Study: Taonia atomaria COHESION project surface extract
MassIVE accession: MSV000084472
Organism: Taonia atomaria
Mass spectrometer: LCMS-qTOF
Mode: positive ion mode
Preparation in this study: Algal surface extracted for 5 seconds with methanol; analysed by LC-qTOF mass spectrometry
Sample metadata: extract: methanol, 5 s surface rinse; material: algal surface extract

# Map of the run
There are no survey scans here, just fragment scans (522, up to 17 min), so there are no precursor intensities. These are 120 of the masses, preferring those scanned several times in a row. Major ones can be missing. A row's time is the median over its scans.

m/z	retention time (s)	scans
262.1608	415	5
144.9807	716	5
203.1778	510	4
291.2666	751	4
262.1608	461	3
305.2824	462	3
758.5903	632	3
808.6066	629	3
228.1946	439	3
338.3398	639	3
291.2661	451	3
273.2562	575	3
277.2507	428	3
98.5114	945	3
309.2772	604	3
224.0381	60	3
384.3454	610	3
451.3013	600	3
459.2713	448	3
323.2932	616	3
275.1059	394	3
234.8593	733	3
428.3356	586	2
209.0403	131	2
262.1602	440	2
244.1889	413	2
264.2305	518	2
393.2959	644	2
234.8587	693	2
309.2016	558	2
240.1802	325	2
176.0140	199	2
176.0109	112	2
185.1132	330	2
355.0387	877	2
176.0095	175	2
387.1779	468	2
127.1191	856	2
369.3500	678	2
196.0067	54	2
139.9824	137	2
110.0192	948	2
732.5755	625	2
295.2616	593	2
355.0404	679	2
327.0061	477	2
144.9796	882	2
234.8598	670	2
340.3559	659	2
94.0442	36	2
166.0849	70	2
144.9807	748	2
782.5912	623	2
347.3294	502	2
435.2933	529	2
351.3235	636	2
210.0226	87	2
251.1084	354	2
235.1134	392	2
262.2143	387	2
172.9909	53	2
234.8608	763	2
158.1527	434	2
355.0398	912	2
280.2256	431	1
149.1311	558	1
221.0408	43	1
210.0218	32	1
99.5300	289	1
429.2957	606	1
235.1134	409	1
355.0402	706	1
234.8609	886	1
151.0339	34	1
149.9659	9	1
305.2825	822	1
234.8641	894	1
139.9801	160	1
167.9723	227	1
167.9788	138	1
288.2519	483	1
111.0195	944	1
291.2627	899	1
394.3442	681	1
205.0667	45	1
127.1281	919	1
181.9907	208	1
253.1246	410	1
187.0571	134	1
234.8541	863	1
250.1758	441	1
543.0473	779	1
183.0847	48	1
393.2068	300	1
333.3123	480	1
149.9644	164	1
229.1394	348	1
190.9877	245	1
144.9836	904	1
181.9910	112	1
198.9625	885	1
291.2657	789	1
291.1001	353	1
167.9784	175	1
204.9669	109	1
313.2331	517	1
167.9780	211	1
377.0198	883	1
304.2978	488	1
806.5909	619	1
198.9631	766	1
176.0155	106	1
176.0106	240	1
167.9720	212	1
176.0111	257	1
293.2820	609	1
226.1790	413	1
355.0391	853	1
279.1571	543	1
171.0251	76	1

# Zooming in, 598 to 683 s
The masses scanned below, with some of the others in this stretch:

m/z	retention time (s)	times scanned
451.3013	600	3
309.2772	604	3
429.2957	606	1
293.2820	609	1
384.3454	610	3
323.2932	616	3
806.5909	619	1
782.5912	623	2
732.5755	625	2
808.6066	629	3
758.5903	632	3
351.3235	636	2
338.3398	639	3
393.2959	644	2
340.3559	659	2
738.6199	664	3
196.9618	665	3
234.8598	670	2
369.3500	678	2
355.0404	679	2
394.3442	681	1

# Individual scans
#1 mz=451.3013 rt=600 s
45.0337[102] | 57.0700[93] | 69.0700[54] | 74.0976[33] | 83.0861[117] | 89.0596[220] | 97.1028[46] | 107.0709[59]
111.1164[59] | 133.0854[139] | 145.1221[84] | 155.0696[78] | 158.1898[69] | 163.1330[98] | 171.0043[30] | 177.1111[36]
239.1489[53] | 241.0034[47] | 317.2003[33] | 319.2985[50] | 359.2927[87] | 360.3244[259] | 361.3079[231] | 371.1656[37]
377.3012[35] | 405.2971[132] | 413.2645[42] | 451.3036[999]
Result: C24H44NaO6+; most likely C24H44O6 as [M+Na]+. No structure assigned. This scan alone may not settle the call.
Peaks:
45.0337 C2H5O+
57.0700 C4H9+
69.0700 C5H9+
83.0861 C6H11+
107.0709 C4H11O3+
111.1164 C8H15+
145.1221 C8H17O2+
155.0696 C8H11O3+
163.1330 C8H19O3+
239.1489 C10H23O6+
361.3079 C22H42NaO2+ (C2H2O4 lost)
377.3012 C22H42NaO3+ (C2H2O3 lost)
405.2971 C23H42NaO4+ (CH2O2 lost)
451.3036 C24H44NaO6+ (precursor)

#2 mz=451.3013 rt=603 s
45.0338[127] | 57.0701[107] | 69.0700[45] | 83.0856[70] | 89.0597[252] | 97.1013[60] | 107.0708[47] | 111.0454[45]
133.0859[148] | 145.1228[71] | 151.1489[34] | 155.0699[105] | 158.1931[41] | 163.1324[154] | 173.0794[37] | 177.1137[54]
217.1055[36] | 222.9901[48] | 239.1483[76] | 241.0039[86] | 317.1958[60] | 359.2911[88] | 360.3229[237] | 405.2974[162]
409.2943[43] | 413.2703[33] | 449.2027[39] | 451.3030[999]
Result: C24H44NaO6+; most likely C24H44O6 as [M+Na]+. No structure assigned. This scan alone may not settle the call.
Peaks:
45.0338 C2H5O+
57.0701 C4H9+
69.0700 C5H9+
83.0856 C6H11+
97.1013 C7H13+
107.0708 C4H11O3+
145.1228 C8H17O2+
151.1489 C11H19+
155.0699 C8H11O3+
163.1324 C8H19O3+
173.0794 C6H14NaO4+
217.1055 C8H18NaO5+
239.1483 C10H23O6+
317.1958 C16H29O6+ (C8H15Na lost)
359.2911 C22H40NaO2+ (C2H4O4 lost)
405.2974 C23H42NaO4+ (CH2O2 lost)
451.3030 C24H44NaO6+ (precursor)

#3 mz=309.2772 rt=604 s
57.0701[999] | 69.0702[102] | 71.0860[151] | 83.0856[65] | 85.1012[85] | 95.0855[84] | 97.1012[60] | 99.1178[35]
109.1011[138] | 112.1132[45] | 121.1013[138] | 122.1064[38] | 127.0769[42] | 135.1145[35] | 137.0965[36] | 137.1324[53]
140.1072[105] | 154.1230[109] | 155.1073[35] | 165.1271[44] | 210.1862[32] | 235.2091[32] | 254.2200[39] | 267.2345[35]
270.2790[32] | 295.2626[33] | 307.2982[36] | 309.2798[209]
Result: C20H37O2+; most likely C20H36O2 as [M+H]+. No structure assigned.
Peaks:
57.0701 C4H9+
69.0702 C5H9+
71.0860 C5H11+
83.0856 C6H11+
85.1012 C6H13+
95.0855 C7H11+
97.1012 C7H13+
109.1011 C8H13+
121.1013 C9H13+ (C11H24O2 lost)
137.1324 C10H17+ (C10H20O2 lost)
165.1271 C11H17O+ (C9H20O lost)
309.2798 C20H37O2+ (precursor)

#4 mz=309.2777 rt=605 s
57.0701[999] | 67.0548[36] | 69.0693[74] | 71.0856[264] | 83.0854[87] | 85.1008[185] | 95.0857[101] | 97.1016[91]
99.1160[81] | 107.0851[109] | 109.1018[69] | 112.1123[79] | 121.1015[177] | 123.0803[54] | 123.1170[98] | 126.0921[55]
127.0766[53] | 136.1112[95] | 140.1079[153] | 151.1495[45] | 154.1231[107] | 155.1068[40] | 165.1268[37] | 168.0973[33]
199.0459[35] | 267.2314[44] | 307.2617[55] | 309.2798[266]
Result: C20H37O2+; most likely C20H36O2 as [M+H]+. No structure assigned.
Peaks:
57.0701 C4H9+
69.0693 C5H9+
71.0856 C5H11+
83.0854 C6H11+
85.1008 C6H13+
95.0857 C7H11+
97.1016 C7H13+
99.1160 C7H15+
107.0851 C8H11+
109.1018 C8H13+
121.1015 C9H13+ (C11H24O2 lost)
123.0803 C8H11O+ (C12H26O lost)
123.1170 C9H15+ (C11H22O2 lost)
267.2314 C17H31O2+ (C3H6 lost)
309.2798 C20H37O2+ (precursor)

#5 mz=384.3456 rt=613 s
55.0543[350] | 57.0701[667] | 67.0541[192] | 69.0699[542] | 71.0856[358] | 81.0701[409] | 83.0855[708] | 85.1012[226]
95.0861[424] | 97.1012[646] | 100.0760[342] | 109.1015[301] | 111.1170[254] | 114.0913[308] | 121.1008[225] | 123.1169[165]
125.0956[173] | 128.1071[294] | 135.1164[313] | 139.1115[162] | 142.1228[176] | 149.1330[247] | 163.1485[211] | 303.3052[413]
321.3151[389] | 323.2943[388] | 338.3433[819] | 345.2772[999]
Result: C23H46NO3+; most likely C23H45NO3 as [M+H]+. No structure assigned.
Ranked candidates for C23H45NO3 [M+H]+:
0.14 23-amino-23-oxotricosanoic acid, NC(=O)CCCCCCCCCCCCCCCCCCCCCC(=O)O
0.86 other
Peaks:
55.0543 C4H7+
57.0701 C4H9+
67.0541 C5H7+
69.0699 C5H9+
71.0856 C5H11+
81.0701 C6H9+
83.0855 C6H11+
85.1012 C6H13+
95.0861 C7H11+
97.1012 C7H13+
100.0760 C5H10NO+
109.1015 C8H13+
111.1170 C8H15+
114.0913 C6H12NO+
121.1008 C9H13+
123.1169 C9H15+
125.0956 C8H13O+
128.1071 C7H14NO+
135.1164 C10H15+
139.1115 C9H15O+
142.1228 C8H16NO+
149.1330 C11H17+
163.1485 C12H19+
303.3052 C22H39+
321.3151 C22H41O+ (CH5NO2 lost)
323.2943 C21H39O2+ (C2H7NO lost)
338.3433 C22H44NO+ (CH2O2 lost)

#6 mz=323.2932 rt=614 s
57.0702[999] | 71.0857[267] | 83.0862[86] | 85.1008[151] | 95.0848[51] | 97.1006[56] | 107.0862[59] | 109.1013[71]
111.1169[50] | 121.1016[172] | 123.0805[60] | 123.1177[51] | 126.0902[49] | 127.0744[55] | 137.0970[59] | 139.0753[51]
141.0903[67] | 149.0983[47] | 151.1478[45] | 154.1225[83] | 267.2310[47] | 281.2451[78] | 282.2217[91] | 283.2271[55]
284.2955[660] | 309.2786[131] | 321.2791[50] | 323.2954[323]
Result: Best ion formula, uncertain: C21H39O2+. Possibly formed in the source.
Peaks:
57.0702 C4H9+
71.0857 C5H11+
83.0862 C6H11+
85.1008 C6H13+
95.0848 C7H11+
97.1006 C7H13+
107.0862 C8H11+
109.1013 C8H13+
111.1169 C8H15+
121.1016 C9H13+
123.0805 C8H11O+
123.1177 C9H15+
127.0744 C7H11O2+ (C14H28 lost)
137.0970 C9H13O+ (C12H26O lost)
139.0753 C8H11O2+ (C13H28 lost)
141.0903 C8H13O2+ (C13H26 lost)
151.1478 C11H19+ (C10H20O2 lost)
267.2310 C17H31O2+ (C4H8 lost)
309.2786 C20H37O2+ (CH2 lost)
323.2954 C21H39O2+ (precursor)

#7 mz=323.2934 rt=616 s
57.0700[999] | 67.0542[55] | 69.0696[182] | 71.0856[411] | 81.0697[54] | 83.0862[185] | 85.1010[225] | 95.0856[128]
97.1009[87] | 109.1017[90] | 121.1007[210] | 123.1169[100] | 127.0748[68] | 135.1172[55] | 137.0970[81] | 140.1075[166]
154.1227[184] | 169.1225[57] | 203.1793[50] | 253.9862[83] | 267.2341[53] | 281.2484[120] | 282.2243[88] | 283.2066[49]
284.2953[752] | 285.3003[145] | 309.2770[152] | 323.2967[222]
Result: Best ion formula, uncertain: C21H39O2+. Possibly formed in the source.
Peaks:
57.0700 C4H9+
67.0542 C5H7+
69.0696 C5H9+
71.0856 C5H11+
81.0697 C6H9+
83.0862 C6H11+
85.1010 C6H13+
95.0856 C7H11+
97.1009 C7H13+
109.1017 C8H13+
121.1007 C9H13+
123.1169 C9H15+
127.0748 C7H11O2+ (C14H28 lost)
135.1172 C10H15+ (C11H24O2 lost)
137.0970 C9H13O+ (C12H26O lost)
169.1225 C10H17O2+ (C11H22 lost)
281.2484 C18H33O2+ (C3H6 lost)
309.2770 C20H37O2+ (CH2 lost)
323.2967 C21H39O2+ (precursor)

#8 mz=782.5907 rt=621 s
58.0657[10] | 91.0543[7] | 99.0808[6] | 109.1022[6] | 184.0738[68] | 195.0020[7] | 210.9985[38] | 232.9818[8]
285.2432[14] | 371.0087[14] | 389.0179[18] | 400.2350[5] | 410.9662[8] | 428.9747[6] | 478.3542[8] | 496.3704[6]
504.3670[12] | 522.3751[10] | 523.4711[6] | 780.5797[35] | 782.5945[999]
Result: By mass alone: 99.0808 C6H11O+, 91.0543 C7H7+, 58.0657 C3H8N+. No formula scored well. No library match.

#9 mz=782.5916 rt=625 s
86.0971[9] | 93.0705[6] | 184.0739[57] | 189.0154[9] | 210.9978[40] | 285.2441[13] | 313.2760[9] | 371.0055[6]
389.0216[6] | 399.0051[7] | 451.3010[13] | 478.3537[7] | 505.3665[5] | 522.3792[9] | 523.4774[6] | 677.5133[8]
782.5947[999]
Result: By mass alone: 93.0705 C7H9+, 86.0971 C5H12N+. No formula scored well. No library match.

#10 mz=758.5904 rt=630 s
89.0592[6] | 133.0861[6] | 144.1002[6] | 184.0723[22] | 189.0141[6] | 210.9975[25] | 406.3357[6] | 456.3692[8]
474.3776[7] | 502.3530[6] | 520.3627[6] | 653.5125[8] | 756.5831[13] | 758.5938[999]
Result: By mass alone: 133.0861 C6H13O3+, 89.0592 C4H9O2+. Commonly read as 133.0861 (polyethylene glycol unit), 89.0592 (polyethylene glycol unit), though other structures fit. No formula scored well. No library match.

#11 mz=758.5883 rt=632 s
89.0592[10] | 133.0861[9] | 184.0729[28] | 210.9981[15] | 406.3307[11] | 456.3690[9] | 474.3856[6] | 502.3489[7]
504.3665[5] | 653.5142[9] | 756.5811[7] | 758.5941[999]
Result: By mass alone: 133.0861 C6H13O3+, 89.0592 C4H9O2+. Commonly read as 133.0861 (polyethylene glycol unit), 89.0592 (polyethylene glycol unit), though other structures fit. No formula scored well. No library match.

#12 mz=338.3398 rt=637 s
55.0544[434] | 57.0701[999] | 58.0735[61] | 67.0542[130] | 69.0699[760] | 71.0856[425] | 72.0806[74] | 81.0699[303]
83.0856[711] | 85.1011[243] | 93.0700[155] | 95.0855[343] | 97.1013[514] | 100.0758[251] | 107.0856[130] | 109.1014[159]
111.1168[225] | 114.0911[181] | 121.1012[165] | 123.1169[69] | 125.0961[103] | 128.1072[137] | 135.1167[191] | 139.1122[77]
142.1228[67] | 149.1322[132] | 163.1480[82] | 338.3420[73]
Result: C22H44NO+; most likely C22H43NO as [M+H]+. No structure assigned.
Peaks:
55.0544 C4H7+
57.0701 C4H9+
67.0542 C5H7+
69.0699 C5H9+
71.0856 C5H11+
72.0806 C4H10N+
81.0699 C6H9+
83.0856 C6H11+
85.1011 C6H13+
93.0700 C7H9+
95.0855 C7H11+
97.1013 C7H13+
100.0758 C5H10NO+
107.0856 C8H11+
109.1014 C8H13+
111.1168 C8H15+
114.0911 C6H12NO+
121.1012 C9H13+
123.1169 C9H15+
125.0961 C8H13O+
128.1072 C7H14NO+
135.1167 C10H15+
139.1122 C9H15O+ (C13H29N lost)
142.1228 C8H16NO+ (C14H28 lost)
149.1322 C11H17+
163.1480 C12H19+
338.3420 C22H44NO+ (precursor)

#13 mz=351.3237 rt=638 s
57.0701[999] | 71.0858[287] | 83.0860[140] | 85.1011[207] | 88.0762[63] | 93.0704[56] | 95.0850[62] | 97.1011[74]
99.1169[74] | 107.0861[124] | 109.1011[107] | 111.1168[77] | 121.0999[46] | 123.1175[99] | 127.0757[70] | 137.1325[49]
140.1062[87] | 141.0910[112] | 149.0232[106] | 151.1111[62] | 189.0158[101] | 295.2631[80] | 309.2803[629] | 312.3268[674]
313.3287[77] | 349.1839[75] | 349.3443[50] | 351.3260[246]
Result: Losses from the precursor: C3H6 to 309.2803. By mass alone: 127.0757 C7H11O2+, 123.1175 C9H15+, 111.1168 C8H15+, 109.1011 C8H13+, 107.0861 C8H11+, 99.1169 C7H15+, 97.1011 C7H13+, 95.0850 C7H11+, 93.0704 C7H9+, 88.0762 C4H10NO+, 85.1011 C6H13+, 83.0860 C6H11+, 71.0858 C5H11+, 57.0701 C4H9+. No formula scored well. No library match.

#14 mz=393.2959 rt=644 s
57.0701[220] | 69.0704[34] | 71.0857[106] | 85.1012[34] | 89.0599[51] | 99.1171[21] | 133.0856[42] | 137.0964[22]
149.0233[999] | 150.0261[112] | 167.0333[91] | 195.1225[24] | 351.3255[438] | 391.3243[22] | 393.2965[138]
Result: Best ion formula, uncertain: C22H42NaO4+.

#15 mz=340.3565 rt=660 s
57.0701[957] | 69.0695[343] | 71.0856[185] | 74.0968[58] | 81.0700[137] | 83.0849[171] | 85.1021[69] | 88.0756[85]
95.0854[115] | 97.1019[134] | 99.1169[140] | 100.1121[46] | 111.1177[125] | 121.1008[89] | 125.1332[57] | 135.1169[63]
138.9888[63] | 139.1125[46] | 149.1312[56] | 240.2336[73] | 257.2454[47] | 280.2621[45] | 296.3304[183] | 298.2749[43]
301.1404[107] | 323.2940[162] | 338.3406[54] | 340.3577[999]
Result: By mass alone: 135.1169 C10H15+, 125.1332 C9H17+, 121.1008 C9H13+, 111.1177 C8H15+, 99.1169 C7H15+, 97.1019 C7H13+, 95.0854 C7H11+, 88.0756 C4H10NO+, 85.1021 C6H13+, 83.0849 C6H11+, 81.0700 C6H9+, 74.0968 C4H12N+, 71.0856 C5H11+, 69.0695 C5H9+, 57.0701 C4H9+. Ranked ion formulas (unconfirmed): C22H46NO+, score 0.47. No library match. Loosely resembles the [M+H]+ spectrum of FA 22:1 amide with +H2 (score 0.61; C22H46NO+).

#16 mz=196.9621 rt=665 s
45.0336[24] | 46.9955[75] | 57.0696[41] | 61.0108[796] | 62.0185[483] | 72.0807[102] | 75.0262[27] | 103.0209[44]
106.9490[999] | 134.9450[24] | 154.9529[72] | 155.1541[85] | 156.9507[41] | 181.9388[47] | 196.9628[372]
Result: Best ion formula, uncertain: C5H10BrOS+.
Ranked candidates for C5H10BrOS [M]+:
0.05 C[S+](C)CC(=O)CBr (in silico)
0.04 CC(Br)C(=O)[S+](C)C (in silico)
0.03 CC(=O)C(Br)[S+](C)C (in silico)
0.88 other
Peaks:
46.9955 CH3S+ (C4H7BrO lost)
57.0696 C4H9+ (CHBrOS lost)
61.0108 C2H5S+ (C3H5BrO lost)
103.0209 C4H7OS+ (CH3Br lost)
106.9490 C2H4Br+ (C3H6OS lost)
154.9529 C3H8BrS+ (C2H2O lost)
196.9628 C5H10BrOS+ (precursor)

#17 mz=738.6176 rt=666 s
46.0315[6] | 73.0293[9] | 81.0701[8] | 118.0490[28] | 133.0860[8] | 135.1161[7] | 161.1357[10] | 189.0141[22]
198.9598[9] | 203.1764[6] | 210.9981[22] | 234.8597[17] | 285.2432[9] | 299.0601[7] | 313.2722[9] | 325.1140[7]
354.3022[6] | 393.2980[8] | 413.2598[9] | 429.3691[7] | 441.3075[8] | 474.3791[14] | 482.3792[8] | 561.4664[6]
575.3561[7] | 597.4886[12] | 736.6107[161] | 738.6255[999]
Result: Best ion formula, uncertain: C44H84NO7+.

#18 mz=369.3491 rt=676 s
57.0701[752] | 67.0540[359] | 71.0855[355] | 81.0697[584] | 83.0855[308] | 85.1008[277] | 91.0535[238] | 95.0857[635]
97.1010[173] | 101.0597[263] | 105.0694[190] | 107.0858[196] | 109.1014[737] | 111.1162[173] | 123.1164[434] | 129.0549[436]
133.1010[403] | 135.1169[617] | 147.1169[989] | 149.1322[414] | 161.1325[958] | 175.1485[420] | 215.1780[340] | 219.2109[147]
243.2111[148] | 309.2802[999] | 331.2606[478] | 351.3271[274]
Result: Composition C27H45+; not identified further.
Ranked candidates:
0.18 Cholesterol, CC(C)CCCC(C)C1CCC2C3CC=C4CC(O)CCC4(C)C3CCC12C as [M+H-H2O]+
0.08 5-beta-cholestan-3-beta,6-beta-diol, CC(C)CCCC(C)C1CCC2C3CC(O)C4CC(O)CCC4(C)C3CCC12C as [M+H-2H2O]+
0.06 5beta-cholestane-3alpha,7alpha-diol, CC(C)CCCC(C)C1CCC2C3C(O)CC4CC(O)CCC4(C)C3CCC12C as [M+H-2H2O]+
0.03 CC(C)CCCC(C)C1CCC2C3CC(O)C4=CCCCC4(C)C3CCC12C as [M+H-H2O]+
0.03 CC(CCC(C)(C)C)C1CCC2C3CC(O)C4CC(O)CCC4(C)C3CCC12C as [M+H-2H2O]+
0.62 other
Peaks:
57.0701 C4H9+
67.0540 C5H7+
71.0855 C5H11+
81.0697 C6H9+
83.0855 C6H11+
85.1008 C6H13+
91.0535 C7H7+
95.0857 C7H11+
97.1010 C7H13+
105.0694 C8H9+
107.0858 C8H11+
109.1014 C8H13+
111.1162 C8H15+
123.1164 C9H15+
133.1010 C10H13+
135.1169 C10H15+
147.1169 C11H15+
149.1322 C11H17+
161.1325 C12H17+
175.1485 C13H19+ (C14H26 lost)
219.2109 C16H27+ (C11H18 lost)
243.2111 C18H27+ (C9H18 lost)

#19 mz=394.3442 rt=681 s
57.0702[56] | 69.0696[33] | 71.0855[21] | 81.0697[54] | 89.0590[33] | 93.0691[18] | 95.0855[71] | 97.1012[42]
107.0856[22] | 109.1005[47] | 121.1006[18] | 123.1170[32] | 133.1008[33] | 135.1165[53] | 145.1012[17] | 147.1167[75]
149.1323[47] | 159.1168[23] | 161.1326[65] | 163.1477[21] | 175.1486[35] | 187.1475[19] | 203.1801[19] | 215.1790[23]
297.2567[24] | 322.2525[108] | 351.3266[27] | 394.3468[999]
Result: Best ion formula, uncertain: C28H44N+.
Peaks:
57.0702 C4H9+
69.0696 C5H9+
71.0855 C5H11+
81.0697 C6H9+
93.0691 C7H9+
95.0855 C7H11+
97.1012 C7H13+
107.0856 C8H11+
109.1005 C8H13+
121.1006 C9H13+
123.1170 C9H15+
133.1008 C10H13+
135.1165 C10H15+
145.1012 C11H13+
147.1167 C11H15+
149.1323 C11H17+
159.1168 C12H15+
161.1326 C12H17+
163.1477 C12H19+
175.1486 C13H19+
187.1475 C14H19+
203.1801 C15H23+ (C13H21N lost)
215.1790 C16H23+ (C12H21N lost)
297.2567 C22H33+ (C6H11N lost)
322.2525 C23H32N+ (C5H12 lost)
394.3468 C28H44N+ (precursor)

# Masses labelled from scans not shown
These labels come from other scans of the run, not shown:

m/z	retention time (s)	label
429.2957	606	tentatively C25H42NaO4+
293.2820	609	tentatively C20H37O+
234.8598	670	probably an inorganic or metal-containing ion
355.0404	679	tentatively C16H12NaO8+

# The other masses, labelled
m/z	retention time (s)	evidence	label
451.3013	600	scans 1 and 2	probably C24H44O6 [M+Na]+
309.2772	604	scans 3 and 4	probably C20H36O2 [M+H]+
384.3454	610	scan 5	probably C23H45NO3 [M+H]+
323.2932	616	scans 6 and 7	tentatively C21H39O2+
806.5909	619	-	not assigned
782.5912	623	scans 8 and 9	not assigned
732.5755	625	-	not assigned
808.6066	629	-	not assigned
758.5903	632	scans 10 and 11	not assigned
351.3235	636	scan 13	not assigned
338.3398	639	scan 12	probably C22H43NO [M+H]+
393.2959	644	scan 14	tentatively C22H42NaO4+
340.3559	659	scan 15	not assigned
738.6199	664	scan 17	tentatively C44H84NO7+
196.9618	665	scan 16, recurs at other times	tentatively C5H10BrOS+ (perhaps background, or a peak's tail)
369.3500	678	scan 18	C27H45+
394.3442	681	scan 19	tentatively C28H44N+